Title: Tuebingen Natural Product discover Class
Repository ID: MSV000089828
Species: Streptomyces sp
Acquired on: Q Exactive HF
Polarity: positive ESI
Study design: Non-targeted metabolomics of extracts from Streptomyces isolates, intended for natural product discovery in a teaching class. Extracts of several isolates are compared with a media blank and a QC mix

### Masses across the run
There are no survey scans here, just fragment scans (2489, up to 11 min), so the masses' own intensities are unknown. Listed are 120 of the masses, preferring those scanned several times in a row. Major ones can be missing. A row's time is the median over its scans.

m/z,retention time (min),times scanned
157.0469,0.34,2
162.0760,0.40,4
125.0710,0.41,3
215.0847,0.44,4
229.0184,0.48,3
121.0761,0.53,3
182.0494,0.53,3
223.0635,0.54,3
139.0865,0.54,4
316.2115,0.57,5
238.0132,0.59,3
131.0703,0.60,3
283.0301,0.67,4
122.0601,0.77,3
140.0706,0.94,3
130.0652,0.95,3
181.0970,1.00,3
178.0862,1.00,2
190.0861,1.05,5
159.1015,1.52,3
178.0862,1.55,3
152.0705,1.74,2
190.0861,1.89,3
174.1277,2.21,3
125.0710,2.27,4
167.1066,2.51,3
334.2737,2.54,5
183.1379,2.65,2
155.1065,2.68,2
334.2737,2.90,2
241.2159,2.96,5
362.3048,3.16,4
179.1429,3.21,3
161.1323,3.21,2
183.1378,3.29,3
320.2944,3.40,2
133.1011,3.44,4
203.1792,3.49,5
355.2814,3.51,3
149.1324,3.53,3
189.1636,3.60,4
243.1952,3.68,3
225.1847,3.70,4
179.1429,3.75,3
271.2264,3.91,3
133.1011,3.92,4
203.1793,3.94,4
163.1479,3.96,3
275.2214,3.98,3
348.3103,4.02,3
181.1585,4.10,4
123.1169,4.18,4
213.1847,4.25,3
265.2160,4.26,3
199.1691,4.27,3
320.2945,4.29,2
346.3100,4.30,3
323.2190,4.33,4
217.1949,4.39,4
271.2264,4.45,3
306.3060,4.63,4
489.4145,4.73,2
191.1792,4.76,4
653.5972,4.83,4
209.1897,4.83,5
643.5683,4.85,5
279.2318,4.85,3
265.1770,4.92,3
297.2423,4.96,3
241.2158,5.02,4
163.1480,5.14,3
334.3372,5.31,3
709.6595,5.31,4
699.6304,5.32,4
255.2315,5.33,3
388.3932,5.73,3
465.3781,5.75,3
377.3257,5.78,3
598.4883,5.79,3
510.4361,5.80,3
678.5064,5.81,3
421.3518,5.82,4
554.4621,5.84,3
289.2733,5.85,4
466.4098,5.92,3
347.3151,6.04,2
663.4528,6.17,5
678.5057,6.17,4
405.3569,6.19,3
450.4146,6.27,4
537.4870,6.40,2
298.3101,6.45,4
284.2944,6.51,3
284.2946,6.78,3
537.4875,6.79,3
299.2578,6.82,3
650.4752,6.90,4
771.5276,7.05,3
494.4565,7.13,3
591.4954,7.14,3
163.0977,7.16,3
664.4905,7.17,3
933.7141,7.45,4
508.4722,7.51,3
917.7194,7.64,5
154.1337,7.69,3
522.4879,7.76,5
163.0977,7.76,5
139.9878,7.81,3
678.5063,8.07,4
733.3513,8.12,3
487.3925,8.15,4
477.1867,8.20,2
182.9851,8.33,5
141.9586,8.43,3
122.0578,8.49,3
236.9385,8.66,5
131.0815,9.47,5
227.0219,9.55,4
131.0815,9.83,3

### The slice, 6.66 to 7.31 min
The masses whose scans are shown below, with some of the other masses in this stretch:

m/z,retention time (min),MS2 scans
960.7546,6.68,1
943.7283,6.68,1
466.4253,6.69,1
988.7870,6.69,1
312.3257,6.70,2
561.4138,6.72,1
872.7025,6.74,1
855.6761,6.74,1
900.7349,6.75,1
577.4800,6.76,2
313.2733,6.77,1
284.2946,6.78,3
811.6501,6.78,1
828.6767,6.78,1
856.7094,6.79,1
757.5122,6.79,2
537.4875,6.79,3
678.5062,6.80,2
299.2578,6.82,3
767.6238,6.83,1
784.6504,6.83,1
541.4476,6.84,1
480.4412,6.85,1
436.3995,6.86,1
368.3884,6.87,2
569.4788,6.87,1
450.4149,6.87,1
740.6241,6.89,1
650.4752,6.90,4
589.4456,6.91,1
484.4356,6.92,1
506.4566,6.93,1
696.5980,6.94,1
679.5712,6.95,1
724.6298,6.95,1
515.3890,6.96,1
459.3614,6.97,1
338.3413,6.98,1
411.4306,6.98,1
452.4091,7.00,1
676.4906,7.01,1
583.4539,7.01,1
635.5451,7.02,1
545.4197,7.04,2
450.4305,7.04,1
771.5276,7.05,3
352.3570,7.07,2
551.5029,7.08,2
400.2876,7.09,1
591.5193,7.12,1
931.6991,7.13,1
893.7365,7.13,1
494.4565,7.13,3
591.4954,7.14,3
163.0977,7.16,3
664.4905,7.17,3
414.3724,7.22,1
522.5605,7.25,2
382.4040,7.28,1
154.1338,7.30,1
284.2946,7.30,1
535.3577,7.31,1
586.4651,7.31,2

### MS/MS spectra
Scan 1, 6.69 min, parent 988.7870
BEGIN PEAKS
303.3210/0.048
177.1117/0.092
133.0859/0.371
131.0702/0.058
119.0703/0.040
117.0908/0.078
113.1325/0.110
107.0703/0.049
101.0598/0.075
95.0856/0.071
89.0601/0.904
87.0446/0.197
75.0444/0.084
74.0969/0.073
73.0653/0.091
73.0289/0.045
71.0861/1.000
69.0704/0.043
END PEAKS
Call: Fragments with one fitting formula: 133.0859 C6H13O3+, 131.0702 C6H11O3+, 113.1325 C8H17+, 101.0598 C5H9O2+, 95.0856 C7H11+, 89.0601 C4H9O2+, 87.0446 C4H7O2+, 75.0444 C3H7O2+, 74.0969 C4H12N+, 73.0653 C4H9O+, 71.0861 C5H11+. Formula: undetermined. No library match.

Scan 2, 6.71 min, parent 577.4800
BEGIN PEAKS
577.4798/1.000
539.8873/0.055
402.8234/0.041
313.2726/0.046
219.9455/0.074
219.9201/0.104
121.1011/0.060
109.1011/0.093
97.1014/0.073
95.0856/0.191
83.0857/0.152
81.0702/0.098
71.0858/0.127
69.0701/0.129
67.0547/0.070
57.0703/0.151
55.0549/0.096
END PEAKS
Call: Fragments with one fitting formula: 121.1011 C9H13+, 109.1011 C8H13+, 97.1014 C7H13+, 95.0856 C7H11+, 83.0857 C6H11+, 81.0702 C6H9+, 71.0858 C5H11+, 69.0701 C5H9+, 67.0547 C5H7+, 57.0703 C4H9+. Formula candidates: C34H66NaO5+ 0.24. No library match.

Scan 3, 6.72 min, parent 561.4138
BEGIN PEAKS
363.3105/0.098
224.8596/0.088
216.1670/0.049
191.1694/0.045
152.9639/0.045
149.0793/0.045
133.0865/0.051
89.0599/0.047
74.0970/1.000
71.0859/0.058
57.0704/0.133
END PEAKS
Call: Fragments with one fitting formula: 133.0865 C6H13O3+, 74.0970 C4H12N+, 71.0859 C5H11+, 57.0704 C4H9+. Formula: undetermined. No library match.

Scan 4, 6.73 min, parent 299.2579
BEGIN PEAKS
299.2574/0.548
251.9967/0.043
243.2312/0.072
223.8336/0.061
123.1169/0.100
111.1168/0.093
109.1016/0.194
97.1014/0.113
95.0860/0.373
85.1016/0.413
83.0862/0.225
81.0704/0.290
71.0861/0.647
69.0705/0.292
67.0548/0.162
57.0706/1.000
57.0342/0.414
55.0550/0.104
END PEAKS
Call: Likely the lipid MG 15:0 (C18H36O4, [M+H-H2O]+).
Peak formulas, by exact mass: m/z 299.2574 precursor; m/z 123.1169 C9H15+; m/z 111.1168 C8H15+; m/z 109.1016 C8H13+; m/z 97.1014 C7H13+; m/z 95.0860 C7H11+; m/z 85.1016 C6H13+; m/z 83.0862 C6H11+; m/z 81.0704 C6H9+; m/z 71.0861 C5H11+; m/z 69.0705 C5H9+; m/z 67.0548 C5H7+; m/z 57.0706 C4H9+; m/z 57.0342 C3H5O+; m/z 55.0550 C4H7+

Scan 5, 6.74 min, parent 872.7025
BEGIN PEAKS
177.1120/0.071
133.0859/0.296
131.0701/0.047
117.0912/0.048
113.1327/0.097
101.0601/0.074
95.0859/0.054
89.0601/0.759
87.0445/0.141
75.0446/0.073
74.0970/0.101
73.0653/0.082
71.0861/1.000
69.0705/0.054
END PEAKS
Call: Likely formula C46H94O13 ([M+NH4]+, ion C46H98NO13+).
Peak formulas, by exact mass: m/z 131.0701 C6H11O3+; m/z 117.0912 C6H13O2+; m/z 113.1327 C8H17+; m/z 101.0601 C5H9O2+; m/z 95.0859 C7H11+; m/z 87.0445 C4H7O2+; m/z 75.0446 C3H7O2+; m/z 73.0653 C4H9O+; m/z 71.0861 C5H11+; m/z 69.0705 C5H9+

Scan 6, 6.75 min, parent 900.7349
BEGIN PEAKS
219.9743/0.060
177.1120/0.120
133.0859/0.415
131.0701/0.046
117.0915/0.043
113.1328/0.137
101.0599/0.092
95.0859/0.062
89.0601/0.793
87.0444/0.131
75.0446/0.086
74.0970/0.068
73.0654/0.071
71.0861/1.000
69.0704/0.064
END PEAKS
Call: Fragments with one fitting formula: 133.0859 C6H13O3+, 113.1328 C8H17+, 101.0599 C5H9O2+, 95.0859 C7H11+, 89.0601 C4H9O2+, 87.0444 C4H7O2+, 75.0446 C3H7O2+, 74.0970 C4H12N+, 71.0861 C5H11+, 69.0704 C5H9+. Formula: undetermined. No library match.

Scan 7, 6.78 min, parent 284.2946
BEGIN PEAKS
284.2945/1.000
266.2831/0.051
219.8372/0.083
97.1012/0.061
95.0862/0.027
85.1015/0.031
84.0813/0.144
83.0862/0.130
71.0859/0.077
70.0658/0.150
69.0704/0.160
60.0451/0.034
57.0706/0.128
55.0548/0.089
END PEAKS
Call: Likely formula C18H37NO ([M+H]+, ion C18H38NO+).
Peak formulas, by exact mass: m/z 284.2945 precursor; m/z 97.1012 C7H13+; m/z 95.0862 C7H11+; m/z 85.1015 C6H13+; m/z 84.0813 C5H10N+; m/z 83.0862 C6H11+; m/z 71.0859 C5H11+; m/z 70.0658 C4H8N+; m/z 69.0704 C5H9+; m/z 60.0451 C2H6NO+; m/z 57.0706 C4H9+; m/z 55.0548 C4H7+
Candidates for C18H37NO [M+H]+, with the chance of each: N-octadecylidenehydroxylamine, CCCCCCCCCCCCCCCCCC=NO (0.18); none of these (0.82)

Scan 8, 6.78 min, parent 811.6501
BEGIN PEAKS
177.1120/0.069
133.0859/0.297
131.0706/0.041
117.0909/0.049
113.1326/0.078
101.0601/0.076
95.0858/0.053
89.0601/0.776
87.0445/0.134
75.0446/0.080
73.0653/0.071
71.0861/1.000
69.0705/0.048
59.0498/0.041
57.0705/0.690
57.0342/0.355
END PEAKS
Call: Best ion formula, uncertain: C44H91O12+.
Peak formulas, by exact mass: m/z 131.0706 C6H11O3+; m/z 117.0909 C6H13O2+; m/z 113.1326 C8H17+; m/z 101.0601 C5H9O2+; m/z 95.0858 C7H11+; m/z 87.0445 C4H7O2+; m/z 75.0446 C3H7O2+; m/z 73.0653 C4H9O+; m/z 71.0861 C5H11+; m/z 69.0705 C5H9+; m/z 59.0498 C3H7O+; m/z 57.0705 C4H9+; m/z 57.0342 C3H5O+

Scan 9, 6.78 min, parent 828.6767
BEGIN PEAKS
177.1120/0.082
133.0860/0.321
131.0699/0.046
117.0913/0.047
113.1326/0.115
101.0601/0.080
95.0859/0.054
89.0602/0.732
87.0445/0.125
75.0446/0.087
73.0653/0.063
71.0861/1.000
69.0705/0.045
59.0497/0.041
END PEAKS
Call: Tentatively CCCCCCCCCCCCCCCCCCOCCOCCOCCOCCOCCOCCOCCOCCOCCOCCOCCOCCCC or a related isomer (C44H90O12, [M+NH4]+).
Peak formulas, by exact mass: m/z 131.0699 C6H11O3+; m/z 117.0913 C6H13O2+; m/z 113.1326 C8H17+; m/z 101.0601 C5H9O2+; m/z 95.0859 C7H11+; m/z 87.0445 C4H7O2+; m/z 75.0446 C3H7O2+; m/z 73.0653 C4H9O+; m/z 71.0861 C5H11+; m/z 69.0705 C5H9+; m/z 59.0497 C3H7O+

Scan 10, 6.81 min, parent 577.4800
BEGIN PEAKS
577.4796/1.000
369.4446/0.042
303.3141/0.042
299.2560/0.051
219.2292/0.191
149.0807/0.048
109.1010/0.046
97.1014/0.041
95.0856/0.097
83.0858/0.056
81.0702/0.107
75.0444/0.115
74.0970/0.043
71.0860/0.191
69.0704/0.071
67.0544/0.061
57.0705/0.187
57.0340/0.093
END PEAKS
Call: Fragments with one fitting formula: 109.1010 C8H13+, 97.1014 C7H13+, 95.0856 C7H11+, 83.0858 C6H11+, 81.0702 C6H9+, 75.0444 C3H7O2+, 74.0970 C4H12N+, 71.0860 C5H11+, 69.0704 C5H9+, 67.0544 C5H7+, 57.0340 C3H5O+. Formula: undetermined. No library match.

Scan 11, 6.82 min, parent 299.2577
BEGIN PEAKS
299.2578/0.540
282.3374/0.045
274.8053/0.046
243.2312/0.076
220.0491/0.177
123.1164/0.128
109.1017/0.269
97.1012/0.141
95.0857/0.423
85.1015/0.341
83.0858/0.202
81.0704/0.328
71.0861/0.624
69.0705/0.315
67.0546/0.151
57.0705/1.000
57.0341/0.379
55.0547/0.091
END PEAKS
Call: Likely the lipid MG 15:0 (C18H36O4, [M+H-H2O]+).
Peak formulas, by exact mass: m/z 299.2578 precursor; m/z 123.1164 C9H15+; m/z 109.1017 C8H13+; m/z 97.1012 C7H13+; m/z 95.0857 C7H11+; m/z 85.1015 C6H13+; m/z 83.0858 C6H11+; m/z 81.0704 C6H9+; m/z 71.0861 C5H11+; m/z 69.0705 C5H9+; m/z 67.0546 C5H7+; m/z 57.0705 C4H9+; m/z 57.0341 C3H5O+; m/z 55.0547 C4H7+

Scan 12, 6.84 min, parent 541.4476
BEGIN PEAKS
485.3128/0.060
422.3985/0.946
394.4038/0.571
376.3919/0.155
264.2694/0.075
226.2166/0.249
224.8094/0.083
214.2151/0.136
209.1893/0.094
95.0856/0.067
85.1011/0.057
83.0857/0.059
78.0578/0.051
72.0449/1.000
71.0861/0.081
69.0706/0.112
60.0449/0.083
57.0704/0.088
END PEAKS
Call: Fragments with one fitting formula: 95.0856 C7H11+, 85.1011 C6H13+, 83.0857 C6H11+, 72.0449 C3H6NO+, 71.0861 C5H11+, 60.0449 C2H6NO+, 57.0704 C4H9+. Formula: undetermined. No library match.

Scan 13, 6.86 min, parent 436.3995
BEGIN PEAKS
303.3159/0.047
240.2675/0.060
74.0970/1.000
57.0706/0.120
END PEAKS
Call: Ion formula C24H54NO5+; adduct and structure open. A better scan would help confirm this.
Peak formulas, by exact mass: m/z 57.0706 C4H9+

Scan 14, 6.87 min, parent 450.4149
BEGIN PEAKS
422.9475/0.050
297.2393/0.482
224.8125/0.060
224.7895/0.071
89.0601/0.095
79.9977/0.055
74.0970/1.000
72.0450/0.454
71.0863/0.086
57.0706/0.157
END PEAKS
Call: Fragments with one fitting formula: 89.0601 C4H9O2+, 74.0970 C4H12N+, 72.0450 C3H6NO+. Formula: undetermined. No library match.

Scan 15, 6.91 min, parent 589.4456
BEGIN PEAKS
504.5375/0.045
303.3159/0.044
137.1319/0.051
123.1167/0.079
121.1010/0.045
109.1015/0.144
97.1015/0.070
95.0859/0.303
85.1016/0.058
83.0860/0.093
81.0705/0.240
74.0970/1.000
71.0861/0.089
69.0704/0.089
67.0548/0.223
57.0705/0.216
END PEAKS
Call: Best ion formula, uncertain: C36H61O6+.
Peak formulas, by exact mass: m/z 137.1319 C10H17+; m/z 123.1167 C9H15+; m/z 121.1010 C9H13+; m/z 109.1015 C8H13+; m/z 97.1015 C7H13+; m/z 95.0859 C7H11+; m/z 85.1016 C6H13+; m/z 83.0860 C6H11+; m/z 81.0705 C6H9+; m/z 71.0861 C5H11+; m/z 69.0704 C5H9+; m/z 67.0548 C5H7+; m/z 57.0705 C4H9+

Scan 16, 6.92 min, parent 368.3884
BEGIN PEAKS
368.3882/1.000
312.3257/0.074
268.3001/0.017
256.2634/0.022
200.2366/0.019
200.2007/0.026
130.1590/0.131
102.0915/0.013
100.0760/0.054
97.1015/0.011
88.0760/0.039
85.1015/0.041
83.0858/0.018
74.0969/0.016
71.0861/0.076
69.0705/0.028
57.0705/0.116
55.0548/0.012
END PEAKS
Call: Likely formula C24H49NO ([M+H]+, ion C24H50NO+). A better scan would help confirm this.
Peak formulas, by exact mass: m/z 368.3882 precursor; m/z 268.3001 C18H38N+; m/z 256.2634 C16H34NO+; m/z 200.2007 C12H26NO+; m/z 130.1590 C8H20N+; m/z 102.0915 C5H12NO+; m/z 100.0760 C5H10NO+; m/z 97.1015 C7H13+; m/z 88.0760 C4H10NO+; m/z 85.1015 C6H13+; m/z 83.0858 C6H11+; m/z 74.0969 C4H12N+; m/z 71.0861 C5H11+; m/z 69.0705 C5H9+; m/z 57.0705 C4H9+; m/z 55.0548 C4H7+
Candidates for C24H49NO [M+H]+, with the chance of each: 2-ethyl-N,N-bis(2-ethylhexyl)hexanamide, CCCCC(CC)CN(CC(CC)CCCC)C(=O)C(CC)CCCC (0.14); 2-ethyl-N,N-dioctylhexanamide, CCCCCCCCN(CCCCCCCC)C(=O)C(CC)CCCC (0.10); none of these (0.76)

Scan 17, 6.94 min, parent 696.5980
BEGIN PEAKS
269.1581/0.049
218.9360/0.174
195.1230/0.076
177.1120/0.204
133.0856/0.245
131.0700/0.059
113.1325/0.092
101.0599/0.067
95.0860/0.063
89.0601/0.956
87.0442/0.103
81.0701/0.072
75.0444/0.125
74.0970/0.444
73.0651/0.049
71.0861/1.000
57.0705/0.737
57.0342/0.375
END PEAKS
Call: Ion formula C38H82NO9+; adduct and structure open.
Peak formulas, by exact mass: m/z 195.1230 C8H19O5+; m/z 131.0700 C6H11O3+; m/z 113.1325 C8H17+; m/z 101.0599 C5H9O2+; m/z 95.0860 C7H11+; m/z 87.0442 C4H7O2+; m/z 81.0701 C6H9+; m/z 75.0444 C3H7O2+; m/z 73.0651 C4H9O+; m/z 71.0861 C5H11+; m/z 57.0705 C4H9+; m/z 57.0342 C3H5O+

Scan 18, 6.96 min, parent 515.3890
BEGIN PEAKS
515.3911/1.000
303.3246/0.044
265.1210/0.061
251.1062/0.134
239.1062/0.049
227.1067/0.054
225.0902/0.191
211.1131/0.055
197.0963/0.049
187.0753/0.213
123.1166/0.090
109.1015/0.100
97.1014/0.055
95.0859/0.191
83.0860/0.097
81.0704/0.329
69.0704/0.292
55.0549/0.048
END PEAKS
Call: Fragments with one fitting formula: 109.1015 C8H13+, 97.1014 C7H13+, 95.0859 C7H11+, 83.0860 C6H11+, 81.0704 C6H9+, 69.0704 C5H9+. Formula: undetermined. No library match.

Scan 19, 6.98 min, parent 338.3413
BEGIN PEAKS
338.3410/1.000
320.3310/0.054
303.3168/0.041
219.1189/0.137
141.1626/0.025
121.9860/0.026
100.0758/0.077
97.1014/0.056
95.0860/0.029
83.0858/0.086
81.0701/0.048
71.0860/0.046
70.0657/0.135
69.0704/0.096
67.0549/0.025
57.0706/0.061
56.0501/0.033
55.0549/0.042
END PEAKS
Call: Likely formula C22H43NO ([M+H]+, ion C22H44NO+).
Peak formulas, by exact mass: m/z 338.3410 precursor; m/z 320.3310 C22H42N+ (H2O lost); m/z 100.0758 C5H10NO+; m/z 97.1014 C7H13+; m/z 95.0860 C7H11+; m/z 83.0858 C6H11+; m/z 81.0701 C6H9+; m/z 71.0860 C5H11+; m/z 70.0657 C4H8N+; m/z 69.0704 C5H9+; m/z 67.0549 C5H7+; m/z 57.0706 C4H9+; m/z 56.0501 C3H6N+; m/z 55.0549 C4H7+

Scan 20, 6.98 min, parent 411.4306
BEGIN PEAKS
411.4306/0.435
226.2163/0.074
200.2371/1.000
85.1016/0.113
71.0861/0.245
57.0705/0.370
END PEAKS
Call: Likely formula C26H54N2O ([M+H]+, ion C26H55N2O+).
Peak formulas, by exact mass: m/z 411.4306 precursor; m/z 226.2163 C14H28NO+; m/z 200.2371 C13H30N+; m/z 85.1016 C6H13+; m/z 71.0861 C5H11+; m/z 57.0705 C4H9+

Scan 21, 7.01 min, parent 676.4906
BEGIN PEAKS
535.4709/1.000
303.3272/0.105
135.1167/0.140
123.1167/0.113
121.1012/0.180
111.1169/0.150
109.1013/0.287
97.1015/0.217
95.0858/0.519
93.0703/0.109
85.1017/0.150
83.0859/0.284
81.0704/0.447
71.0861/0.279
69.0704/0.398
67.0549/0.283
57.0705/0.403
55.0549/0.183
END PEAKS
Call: Lipid: PE 31:1 (C36H70NO8P, [M+H]+). Sum composition; the individual chains are not resolved.
Peak formulas, by exact mass: m/z 135.1167 C10H15+; m/z 123.1167 C9H15+; m/z 121.1012 C9H13+; m/z 111.1169 C8H15+; m/z 109.1013 C8H13+; m/z 97.1015 C7H13+; m/z 95.0858 C7H11+; m/z 93.0703 C7H9+; m/z 85.1017 C6H13+; m/z 83.0859 C6H11+; m/z 81.0704 C6H9+; m/z 71.0861 C5H11+; m/z 69.0704 C5H9+; m/z 67.0549 C5H7+; m/z 57.0705 C4H9+; m/z 55.0549 C4H7+

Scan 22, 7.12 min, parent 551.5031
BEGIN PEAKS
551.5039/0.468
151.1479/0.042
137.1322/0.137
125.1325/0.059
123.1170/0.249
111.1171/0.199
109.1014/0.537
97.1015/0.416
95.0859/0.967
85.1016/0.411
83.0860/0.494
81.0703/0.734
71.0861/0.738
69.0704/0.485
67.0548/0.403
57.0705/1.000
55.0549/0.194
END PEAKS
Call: Best ion formula, uncertain: C35H67O4+.
Peak formulas, by exact mass: m/z 551.5039 precursor; m/z 151.1479 C11H19+; m/z 137.1322 C10H17+; m/z 125.1325 C9H17+; m/z 123.1170 C9H15+; m/z 111.1171 C8H15+; m/z 109.1014 C8H13+; m/z 97.1015 C7H13+; m/z 95.0859 C7H11+; m/z 85.1016 C6H13+; m/z 83.0860 C6H11+; m/z 81.0703 C6H9+; m/z 71.0861 C5H11+; m/z 69.0704 C5H9+; m/z 67.0548 C5H7+; m/z 57.0705 C4H9+; m/z 55.0549 C4H7+

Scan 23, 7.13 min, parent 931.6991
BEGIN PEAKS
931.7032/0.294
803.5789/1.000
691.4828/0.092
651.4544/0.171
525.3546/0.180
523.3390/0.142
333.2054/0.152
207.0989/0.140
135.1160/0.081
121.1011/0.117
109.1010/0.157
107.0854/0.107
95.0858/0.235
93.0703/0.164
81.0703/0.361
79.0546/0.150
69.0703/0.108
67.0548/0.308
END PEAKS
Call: Fragments with one fitting formula: 121.1011 C9H13+, 109.1010 C8H13+, 107.0854 C8H11+, 95.0858 C7H11+, 93.0703 C7H9+, 81.0703 C6H9+, 79.0546 C6H7+, 69.0703 C5H9+, 67.0548 C5H7+. Formula: undetermined. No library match.

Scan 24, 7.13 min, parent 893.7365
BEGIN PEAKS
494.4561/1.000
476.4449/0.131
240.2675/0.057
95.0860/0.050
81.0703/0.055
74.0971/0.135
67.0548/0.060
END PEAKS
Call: Fragments with one fitting formula: 81.0703 C6H9+, 67.0548 C5H7+. Formula: undetermined. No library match.

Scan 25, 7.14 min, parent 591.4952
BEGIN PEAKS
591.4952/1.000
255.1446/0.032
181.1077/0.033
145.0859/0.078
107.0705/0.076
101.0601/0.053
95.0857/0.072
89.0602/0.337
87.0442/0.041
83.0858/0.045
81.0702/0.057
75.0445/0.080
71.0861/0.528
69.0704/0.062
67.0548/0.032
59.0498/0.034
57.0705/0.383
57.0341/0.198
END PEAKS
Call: Likely formula C35H68O5 ([M+Na]+, ion C35H68NaO5+).
Peak formulas, by exact mass: m/z 591.4952 precursor; m/z 181.1077 C7H17O5+; m/z 145.0859 C7H13O3+; m/z 107.0705 C4H11O3+; m/z 101.0601 C5H9O2+; m/z 95.0857 C7H11+; m/z 87.0442 C4H7O2+; m/z 83.0858 C6H11+; m/z 81.0702 C6H9+; m/z 75.0445 C3H7O2+; m/z 71.0861 C5H11+; m/z 69.0704 C5H9+; m/z 67.0548 C5H7+; m/z 59.0498 C3H7O+; m/z 57.0705 C4H9+; m/z 57.0341 C3H5O+

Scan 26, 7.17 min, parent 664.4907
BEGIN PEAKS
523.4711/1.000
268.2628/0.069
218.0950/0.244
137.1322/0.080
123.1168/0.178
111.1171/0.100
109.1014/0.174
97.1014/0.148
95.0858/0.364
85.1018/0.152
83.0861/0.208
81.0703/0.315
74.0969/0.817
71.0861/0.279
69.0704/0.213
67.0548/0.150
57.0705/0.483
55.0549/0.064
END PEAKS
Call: Lipid: PE 30:0 (C35H70NO8P, [M+H]+). Only the total of carbons and double bonds is known.
Peak formulas, by exact mass: m/z 218.0950 C9H17NO3P+; m/z 137.1322 C10H17+; m/z 123.1168 C9H15+; m/z 111.1171 C8H15+; m/z 109.1014 C8H13+; m/z 97.1014 C7H13+; m/z 95.0858 C7H11+; m/z 85.1018 C6H13+; m/z 83.0861 C6H11+; m/z 81.0703 C6H9+; m/z 74.0969 C4H12N+; m/z 71.0861 C5H11+; m/z 69.0704 C5H9+; m/z 67.0548 C5H7+; m/z 57.0705 C4H9+; m/z 55.0549 C4H7+

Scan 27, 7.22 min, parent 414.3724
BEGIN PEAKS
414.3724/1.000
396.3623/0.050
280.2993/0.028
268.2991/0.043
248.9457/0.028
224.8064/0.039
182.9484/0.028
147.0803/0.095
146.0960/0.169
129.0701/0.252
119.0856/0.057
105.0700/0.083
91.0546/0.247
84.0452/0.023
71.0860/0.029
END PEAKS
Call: Ion formula C28H48NO+; adduct and structure open.
Peak formulas, by exact mass: m/z 414.3724 precursor; m/z 396.3623 C28H46N+ (H2O lost); m/z 147.0803 C10H11O+; m/z 146.0960 C10H12N+; m/z 129.0701 C10H9+; m/z 119.0856 C9H11+; m/z 105.0700 C8H9+; m/z 91.0546 C7H7+; m/z 84.0452 C4H6NO+; m/z 71.0860 C5H11+

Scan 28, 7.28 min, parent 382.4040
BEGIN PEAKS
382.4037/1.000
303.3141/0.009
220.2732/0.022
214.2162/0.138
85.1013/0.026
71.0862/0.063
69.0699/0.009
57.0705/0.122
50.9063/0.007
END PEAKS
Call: Likely formula C25H51NO ([M+H]+, ion C25H52NO+).
Peak formulas, by exact mass: m/z 382.4037 precursor; m/z 214.2162 C13H28NO+; m/z 85.1013 C6H13+; m/z 71.0862 C5H11+; m/z 69.0699 C5H9+; m/z 57.0705 C4H9+
Candidates for C25H51NO [M+H]+, with the chance of each: N,N-didodecylformamide, CCCCCCCCCCCCN(C=O)CCCCCCCCCCCC (0.21); none of these (0.79)

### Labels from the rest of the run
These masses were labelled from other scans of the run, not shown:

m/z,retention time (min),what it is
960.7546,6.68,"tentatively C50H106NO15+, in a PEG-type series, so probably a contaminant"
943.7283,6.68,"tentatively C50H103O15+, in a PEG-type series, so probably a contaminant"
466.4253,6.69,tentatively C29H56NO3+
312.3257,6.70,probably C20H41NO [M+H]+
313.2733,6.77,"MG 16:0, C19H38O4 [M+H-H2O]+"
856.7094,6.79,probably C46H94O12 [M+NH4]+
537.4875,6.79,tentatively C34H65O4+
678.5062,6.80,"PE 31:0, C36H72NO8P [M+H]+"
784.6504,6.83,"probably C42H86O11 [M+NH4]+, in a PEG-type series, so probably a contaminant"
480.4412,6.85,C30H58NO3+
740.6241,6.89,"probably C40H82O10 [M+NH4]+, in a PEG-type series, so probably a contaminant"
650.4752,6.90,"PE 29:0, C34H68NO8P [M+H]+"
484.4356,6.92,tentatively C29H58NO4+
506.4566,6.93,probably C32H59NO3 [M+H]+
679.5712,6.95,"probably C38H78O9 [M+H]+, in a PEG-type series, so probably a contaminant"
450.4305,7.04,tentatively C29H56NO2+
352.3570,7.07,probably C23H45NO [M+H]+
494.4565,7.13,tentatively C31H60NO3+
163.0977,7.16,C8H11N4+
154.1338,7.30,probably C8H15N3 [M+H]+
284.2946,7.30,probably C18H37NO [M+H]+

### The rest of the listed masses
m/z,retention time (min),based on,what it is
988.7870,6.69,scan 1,no label
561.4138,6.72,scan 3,no label
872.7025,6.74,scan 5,"probably C46H94O13 [M+NH4]+, in a PEG-type series, so probably a contaminant"
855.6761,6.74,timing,"probably [M+H]+ of the molecule that gives 872.7025 (C46H94O13), in a PEG-type series, so probably a contaminant"
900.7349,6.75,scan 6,no label
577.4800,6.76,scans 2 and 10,no label
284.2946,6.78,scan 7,probably C18H37NO [M+H]+
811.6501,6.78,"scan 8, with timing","probably [M+H]+ of the molecule that gives 828.6767 (C44H90O12), usually a lab contaminant"
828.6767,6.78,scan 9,"tentatively CCCCCCCCCCCCCCCCCCOCCOCCOCCOCCOCCOCCOCCOCCOCCOCCOCCOCCCC or an isomer, C44H90O12 [M+NH4]+, usually a lab contaminant"
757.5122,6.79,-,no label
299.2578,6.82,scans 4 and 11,"likely MG 15:0, C18H36O4 [M+H-H2O]+"
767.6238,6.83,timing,"probably [M+H]+ of the molecule that gives 784.6504 (C42H86O11), in a PEG-type series, so probably a contaminant"
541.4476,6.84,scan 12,no label
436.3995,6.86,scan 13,probably C24H54NO5+
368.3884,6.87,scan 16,probably C24H49NO [M+H]+
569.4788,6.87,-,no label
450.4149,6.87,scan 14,no label
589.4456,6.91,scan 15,tentatively C36H61O6+
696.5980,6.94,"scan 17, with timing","probably [M+NH4]+ of the molecule that gives 679.5712 (C38H78O9), in a PEG-type series, so probably a contaminant"
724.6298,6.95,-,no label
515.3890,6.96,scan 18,no label
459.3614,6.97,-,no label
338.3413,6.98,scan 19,probably C22H43NO [M+H]+
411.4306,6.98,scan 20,probably C26H54N2O [M+H]+
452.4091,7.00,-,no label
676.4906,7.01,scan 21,"PE 31:1, C36H70NO8P [M+H]+"
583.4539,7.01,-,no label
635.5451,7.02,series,"likely a PEG-type polymer or detergent, one of a series with steps of C2H4O"
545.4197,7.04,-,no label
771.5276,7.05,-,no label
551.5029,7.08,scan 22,tentatively C35H67O4+
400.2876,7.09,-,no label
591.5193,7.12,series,"likely a PEG-type polymer or detergent, one of a series with steps of C2H4O"
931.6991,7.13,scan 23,no label
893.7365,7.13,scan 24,no label
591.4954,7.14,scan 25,probably C35H68O5 [M+Na]+
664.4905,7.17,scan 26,"PE 30:0, C35H70NO8P [M+H]+"
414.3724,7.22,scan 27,C28H48NO+
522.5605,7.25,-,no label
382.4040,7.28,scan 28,probably C25H51NO [M+H]+
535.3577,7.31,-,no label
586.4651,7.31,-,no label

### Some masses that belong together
- At 6.74 min, 2 masses probably come from one molecule, C46H94O13, in a PEG-type series, so probably a contaminant: 872.7025 [M+NH4]+ and 855.6761 [M+H]+.
- At 6.78 min, 2 masses probably come from one molecule, tentatively CCCCCCCCCCCCCCCCCCOCCOCCOCCOCCOCCOCCOCCOCCOCCOCCOCCOCCCC or an isomer (C44H90O12), usually a lab contaminant: 828.6767 [M+NH4]+ and 811.6501 [M+H]+.
- At 6.83 min, 2 masses probably come from one molecule, C42H86O11, in a PEG-type series, so probably a contaminant: 784.6504 [M+NH4]+ and 767.6238 [M+H]+.
- At 6.95 min, 2 masses probably come from one molecule, C38H78O9, in a PEG-type series, so probably a contaminant: 679.5712 [M+H]+ and 696.5980 [M+NH4]+.